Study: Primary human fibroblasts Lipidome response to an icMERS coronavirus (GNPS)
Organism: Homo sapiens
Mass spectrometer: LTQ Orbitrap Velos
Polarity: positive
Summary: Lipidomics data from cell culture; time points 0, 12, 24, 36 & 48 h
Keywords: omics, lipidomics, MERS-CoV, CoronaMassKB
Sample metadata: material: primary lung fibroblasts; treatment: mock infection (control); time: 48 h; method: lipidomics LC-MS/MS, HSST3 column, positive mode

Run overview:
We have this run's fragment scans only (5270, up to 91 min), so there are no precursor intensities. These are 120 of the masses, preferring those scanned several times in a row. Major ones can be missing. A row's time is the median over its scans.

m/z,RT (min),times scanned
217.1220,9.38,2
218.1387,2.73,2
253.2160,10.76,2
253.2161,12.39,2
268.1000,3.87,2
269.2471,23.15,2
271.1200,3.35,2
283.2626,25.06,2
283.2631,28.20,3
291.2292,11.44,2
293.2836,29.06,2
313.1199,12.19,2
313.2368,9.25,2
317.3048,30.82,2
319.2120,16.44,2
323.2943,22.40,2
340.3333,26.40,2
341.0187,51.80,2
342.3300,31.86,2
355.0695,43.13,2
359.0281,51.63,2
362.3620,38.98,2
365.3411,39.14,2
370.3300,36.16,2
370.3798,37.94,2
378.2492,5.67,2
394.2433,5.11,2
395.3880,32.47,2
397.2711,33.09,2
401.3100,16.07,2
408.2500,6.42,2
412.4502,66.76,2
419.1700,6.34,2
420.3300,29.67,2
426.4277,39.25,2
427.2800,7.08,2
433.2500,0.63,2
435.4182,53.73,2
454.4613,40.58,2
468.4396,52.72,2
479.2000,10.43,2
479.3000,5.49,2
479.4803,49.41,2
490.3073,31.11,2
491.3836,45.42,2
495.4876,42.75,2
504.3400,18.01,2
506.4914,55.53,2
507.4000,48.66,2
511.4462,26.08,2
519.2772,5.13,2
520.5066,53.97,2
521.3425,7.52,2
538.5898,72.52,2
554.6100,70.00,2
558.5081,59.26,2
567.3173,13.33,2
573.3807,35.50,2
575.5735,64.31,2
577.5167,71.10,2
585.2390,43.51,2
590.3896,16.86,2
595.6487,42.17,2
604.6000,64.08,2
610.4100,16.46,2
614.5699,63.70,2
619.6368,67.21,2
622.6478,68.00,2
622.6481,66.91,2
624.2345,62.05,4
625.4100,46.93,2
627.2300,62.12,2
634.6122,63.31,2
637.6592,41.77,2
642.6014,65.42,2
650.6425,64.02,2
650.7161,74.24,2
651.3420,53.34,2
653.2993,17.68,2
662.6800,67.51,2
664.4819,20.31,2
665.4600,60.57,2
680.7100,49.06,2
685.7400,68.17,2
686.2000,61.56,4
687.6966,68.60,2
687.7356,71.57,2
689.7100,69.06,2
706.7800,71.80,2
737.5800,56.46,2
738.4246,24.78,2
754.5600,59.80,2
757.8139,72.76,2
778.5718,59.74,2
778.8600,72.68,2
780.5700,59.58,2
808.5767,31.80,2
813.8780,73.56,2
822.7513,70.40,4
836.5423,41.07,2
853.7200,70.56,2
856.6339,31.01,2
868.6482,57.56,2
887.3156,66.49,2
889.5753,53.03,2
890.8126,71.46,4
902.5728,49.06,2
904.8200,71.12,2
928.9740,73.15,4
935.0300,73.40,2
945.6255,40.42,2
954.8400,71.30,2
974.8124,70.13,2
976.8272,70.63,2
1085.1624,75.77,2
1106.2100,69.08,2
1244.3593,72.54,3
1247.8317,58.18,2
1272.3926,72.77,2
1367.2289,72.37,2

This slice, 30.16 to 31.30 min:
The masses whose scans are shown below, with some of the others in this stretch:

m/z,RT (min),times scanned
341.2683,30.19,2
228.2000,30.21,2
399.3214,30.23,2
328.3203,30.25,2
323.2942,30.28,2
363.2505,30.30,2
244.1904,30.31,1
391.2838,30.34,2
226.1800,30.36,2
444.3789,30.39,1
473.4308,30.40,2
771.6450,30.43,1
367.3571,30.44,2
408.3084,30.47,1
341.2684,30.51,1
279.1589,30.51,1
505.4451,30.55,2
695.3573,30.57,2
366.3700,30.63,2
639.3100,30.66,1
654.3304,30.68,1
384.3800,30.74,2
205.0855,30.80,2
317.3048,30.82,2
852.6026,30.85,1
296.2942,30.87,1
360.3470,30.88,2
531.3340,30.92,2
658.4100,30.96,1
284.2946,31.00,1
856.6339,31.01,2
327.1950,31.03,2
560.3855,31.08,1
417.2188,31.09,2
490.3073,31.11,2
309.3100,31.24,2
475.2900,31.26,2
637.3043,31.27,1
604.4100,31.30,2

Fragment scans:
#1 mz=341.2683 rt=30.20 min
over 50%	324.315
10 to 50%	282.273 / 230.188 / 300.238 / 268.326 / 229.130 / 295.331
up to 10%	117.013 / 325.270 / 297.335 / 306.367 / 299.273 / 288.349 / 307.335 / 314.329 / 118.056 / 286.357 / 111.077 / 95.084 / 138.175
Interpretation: The ion is C20H37O4+. This ion alone may not settle the call. Much of the strong signal is not assigned to this ion.

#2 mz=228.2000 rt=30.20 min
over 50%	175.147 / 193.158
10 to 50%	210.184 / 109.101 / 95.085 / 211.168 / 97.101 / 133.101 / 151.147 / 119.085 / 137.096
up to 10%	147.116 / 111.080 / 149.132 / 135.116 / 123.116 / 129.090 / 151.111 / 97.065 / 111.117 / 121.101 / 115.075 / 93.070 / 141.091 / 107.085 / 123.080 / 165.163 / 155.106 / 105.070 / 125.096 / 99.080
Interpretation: No confident match or formula.

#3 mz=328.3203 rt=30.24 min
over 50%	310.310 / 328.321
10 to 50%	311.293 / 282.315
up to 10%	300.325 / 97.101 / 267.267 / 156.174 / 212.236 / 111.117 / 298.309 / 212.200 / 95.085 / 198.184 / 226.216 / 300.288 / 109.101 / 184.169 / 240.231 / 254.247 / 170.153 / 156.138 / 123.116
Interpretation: [M+H]+ of C20H41NO2; probably NAE 18:0, CCCCCCCCCCCCCCCCCC(=O)NCCO or a near isomer.
Possible structures for C20H41NO2 [M+H]+ (probability): NAE 18:0, CCCCCCCCCCCCCCCCCC(=O)NCCO: 0.46; something else: 0.54

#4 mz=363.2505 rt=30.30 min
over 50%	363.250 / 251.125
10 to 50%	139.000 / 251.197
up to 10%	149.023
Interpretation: [M+Na]+ of C20H36O4; probably Bis(2-ethylhexyl), CCCCC(CC)COC(=O)C=CC(=O)OCC(CC)CCCC or a near isomer. Class: Fatty Acyls.
Possible structures for C20H36O4 [M+Na]+ (probability): Bis(2-ethylhexyl), CCCCC(CC)COC(=O)C=CC(=O)OCC(CC)CCCC: 0.38; 2-Butenedioic acid (2Z)-, dioctyl ester, CCCCCCCCOC(=O)C=CC(=O)OCCCCCCCC: 0.07; bis(6-methylheptyl) (Z)-but-2-enedioate, CC(C)CCCCCOC(=O)C=CC(=O)OCCCCCC(C)C: 0.03; something else: 0.52

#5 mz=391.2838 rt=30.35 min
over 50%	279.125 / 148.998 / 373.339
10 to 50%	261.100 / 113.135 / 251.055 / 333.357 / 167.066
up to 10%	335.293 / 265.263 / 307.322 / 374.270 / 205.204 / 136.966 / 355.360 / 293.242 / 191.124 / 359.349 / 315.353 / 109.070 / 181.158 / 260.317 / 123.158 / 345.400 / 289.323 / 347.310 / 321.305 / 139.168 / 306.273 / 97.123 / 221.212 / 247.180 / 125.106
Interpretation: The ion is C24H39O4+. This scan alone may not settle the call. Much of the strong signal is not assigned to this ion.

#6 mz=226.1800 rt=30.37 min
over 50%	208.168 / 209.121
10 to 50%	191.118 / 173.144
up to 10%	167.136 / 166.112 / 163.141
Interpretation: Best ion formula, uncertain: C13H24NO2+. Much of the strong signal is not assigned to this ion.

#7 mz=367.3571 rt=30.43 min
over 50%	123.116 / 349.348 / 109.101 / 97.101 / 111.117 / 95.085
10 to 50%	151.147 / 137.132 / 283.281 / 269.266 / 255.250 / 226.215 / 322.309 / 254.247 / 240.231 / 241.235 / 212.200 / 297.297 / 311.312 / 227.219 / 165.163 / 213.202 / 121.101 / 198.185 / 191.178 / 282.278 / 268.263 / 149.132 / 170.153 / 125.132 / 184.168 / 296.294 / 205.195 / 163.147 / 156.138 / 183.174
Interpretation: Peaks explained: 349.348 C24H45O+, 123.116 C9H15+, 109.101 C8H13+. The ion is C24H47O2+.

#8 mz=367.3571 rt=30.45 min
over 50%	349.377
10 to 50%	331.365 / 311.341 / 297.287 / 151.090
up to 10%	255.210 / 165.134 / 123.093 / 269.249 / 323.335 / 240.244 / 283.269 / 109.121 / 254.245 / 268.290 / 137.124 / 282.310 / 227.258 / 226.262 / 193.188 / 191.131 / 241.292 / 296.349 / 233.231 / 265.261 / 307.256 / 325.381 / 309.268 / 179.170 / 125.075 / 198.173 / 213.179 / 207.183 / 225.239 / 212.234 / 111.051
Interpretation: The ion is C24H47O2+. This scan alone may not settle the call. Much of the strong signal is not assigned to this ion.

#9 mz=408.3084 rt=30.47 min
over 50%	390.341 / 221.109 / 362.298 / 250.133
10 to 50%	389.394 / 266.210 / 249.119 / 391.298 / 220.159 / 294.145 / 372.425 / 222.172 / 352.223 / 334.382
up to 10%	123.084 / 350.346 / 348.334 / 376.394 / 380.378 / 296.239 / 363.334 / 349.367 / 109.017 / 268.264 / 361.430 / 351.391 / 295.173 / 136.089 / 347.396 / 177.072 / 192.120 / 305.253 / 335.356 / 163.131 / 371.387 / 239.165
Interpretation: Best ion formula, uncertain: C24H42NO4+. This scan alone may not settle the call.

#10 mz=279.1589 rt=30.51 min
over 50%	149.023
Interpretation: Tentatively Dibutyl phthalate, CCCCOC(=O)c1ccccc1C(=O)OCCCC or a related isomer (C16H22O4, [M+H]+). Class: Benzene and substituted derivatives.

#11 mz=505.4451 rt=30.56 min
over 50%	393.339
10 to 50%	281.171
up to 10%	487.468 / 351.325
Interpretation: Formula candidates: C30H57N4O2+ 0.10.

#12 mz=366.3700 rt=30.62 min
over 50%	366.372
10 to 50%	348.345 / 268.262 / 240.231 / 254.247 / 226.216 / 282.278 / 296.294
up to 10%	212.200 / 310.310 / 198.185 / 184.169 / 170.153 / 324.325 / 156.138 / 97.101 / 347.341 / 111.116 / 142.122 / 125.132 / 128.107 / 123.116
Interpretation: Fragments: 268.262 C17H34NO+, 254.247 C16H32NO+, 240.231 C15H30NO+. The ion is C24H48NO+. Class: Fatty Acyls.

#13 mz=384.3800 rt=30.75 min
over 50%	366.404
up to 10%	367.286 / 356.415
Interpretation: Best ion formula, uncertain: C24H50NO2+. This scan alone may not settle the call. Much of the strong signal is not assigned to this ion.

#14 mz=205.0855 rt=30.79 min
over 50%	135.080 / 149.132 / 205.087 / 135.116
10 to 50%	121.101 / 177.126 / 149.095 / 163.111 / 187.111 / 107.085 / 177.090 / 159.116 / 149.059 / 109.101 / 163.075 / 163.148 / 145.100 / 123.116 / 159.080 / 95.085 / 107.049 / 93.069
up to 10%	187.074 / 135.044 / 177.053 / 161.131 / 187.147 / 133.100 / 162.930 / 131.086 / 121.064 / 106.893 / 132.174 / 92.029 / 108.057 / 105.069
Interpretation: Assigned product ions: 149.095 C10H13O+, 135.080 C9H11O+, 121.101 C9H13+, 107.085 C8H11+. The ion is C12H13O3+.

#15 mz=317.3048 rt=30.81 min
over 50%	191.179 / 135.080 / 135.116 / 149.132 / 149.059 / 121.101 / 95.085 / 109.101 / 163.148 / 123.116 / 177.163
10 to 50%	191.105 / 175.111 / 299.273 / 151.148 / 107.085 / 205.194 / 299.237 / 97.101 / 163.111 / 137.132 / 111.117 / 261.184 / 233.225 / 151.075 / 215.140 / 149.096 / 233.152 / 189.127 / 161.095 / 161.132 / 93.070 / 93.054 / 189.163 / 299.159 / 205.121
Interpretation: Formula candidates: C19H41O3+ 0.16. By mass alone: 111.117 C8H15+, 109.101 C8H13+, 107.085 C8H11+, 97.101 C7H13+, 95.085 C7H11+.

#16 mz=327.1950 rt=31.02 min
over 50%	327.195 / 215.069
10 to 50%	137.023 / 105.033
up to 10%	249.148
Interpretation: [M+H]+ of C21H26O3: Octabenzone, CCCCCCCCOc1ccc(C(=O)c2ccccc2)c(O)c1, or an isomer much like it. Class: Benzene and substituted derivatives.
Possible structures for C21H26O3 [M+H]+ (probability): Octabenzone, CCCCCCCCOc1ccc(C(=O)c2ccccc2)c(O)c1: 0.47; something else: 0.53

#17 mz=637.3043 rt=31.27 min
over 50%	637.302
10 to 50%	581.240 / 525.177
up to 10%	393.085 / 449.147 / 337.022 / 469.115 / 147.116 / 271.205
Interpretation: Best ion formula, uncertain: C33H51O8P2+.
Possible structures for C33H50O8P2 [M+H]+ (probability): CC(C)(C)c1ccc(OP2(=O)OCC3(CO2)COP(=O)(Oc2ccc(C(C)(C)C)cc2C(C)(C)C)OC3)c(C(C)(C)C)c1: 0.24; something else: 0.76

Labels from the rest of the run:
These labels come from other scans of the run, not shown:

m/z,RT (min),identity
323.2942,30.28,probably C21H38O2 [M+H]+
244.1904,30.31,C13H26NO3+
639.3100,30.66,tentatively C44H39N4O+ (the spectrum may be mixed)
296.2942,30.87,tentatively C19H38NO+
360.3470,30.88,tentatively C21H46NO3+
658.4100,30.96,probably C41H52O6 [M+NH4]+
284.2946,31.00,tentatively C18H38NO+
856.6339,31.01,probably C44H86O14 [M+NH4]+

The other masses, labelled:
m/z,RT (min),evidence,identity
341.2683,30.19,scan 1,probably C20H37O4+ (the spectrum may be mixed)
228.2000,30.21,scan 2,unknown
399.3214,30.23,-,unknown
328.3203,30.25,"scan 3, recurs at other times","likely NAE 18:0 or an isomer, C20H41NO2 [M+H]+ (perhaps background, or a peak's tail)"
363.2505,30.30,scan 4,"likely Bis(2-ethylhexyl) or an isomer, C20H36O4 [M+Na]+, usually a lab contaminant"
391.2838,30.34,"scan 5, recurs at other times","probably C24H39O4+ (the spectrum may be mixed) (perhaps background, or a peak's tail)"
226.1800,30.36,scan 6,tentatively C13H24NO2+ (the spectrum may be mixed)
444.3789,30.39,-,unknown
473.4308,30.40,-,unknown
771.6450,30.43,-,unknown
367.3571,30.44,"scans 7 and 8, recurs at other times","C24H47O2+ (perhaps background, or a peak's tail)"
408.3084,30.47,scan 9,tentatively C24H42NO4+
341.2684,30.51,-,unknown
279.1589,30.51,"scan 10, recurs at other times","tentatively Dibutyl phthalate or an isomer, C16H22O4 [M+H]+, usually a lab contaminant (perhaps background, or a peak's tail)"
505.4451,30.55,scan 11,unknown
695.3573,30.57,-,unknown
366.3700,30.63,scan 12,C24H48NO+
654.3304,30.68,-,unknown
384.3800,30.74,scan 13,tentatively C24H50NO2+ (the spectrum may be mixed)
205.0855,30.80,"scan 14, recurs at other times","C12H13O3+ (perhaps background, or a peak's tail)"
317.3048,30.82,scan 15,unknown
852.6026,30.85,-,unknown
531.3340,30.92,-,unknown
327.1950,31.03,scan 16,"Octabenzone or an isomer, C21H26O3 [M+H]+, usually a lab contaminant"
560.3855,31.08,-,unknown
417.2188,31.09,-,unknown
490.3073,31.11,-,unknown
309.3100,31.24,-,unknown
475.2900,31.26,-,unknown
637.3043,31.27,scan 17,tentatively C33H51O8P2+
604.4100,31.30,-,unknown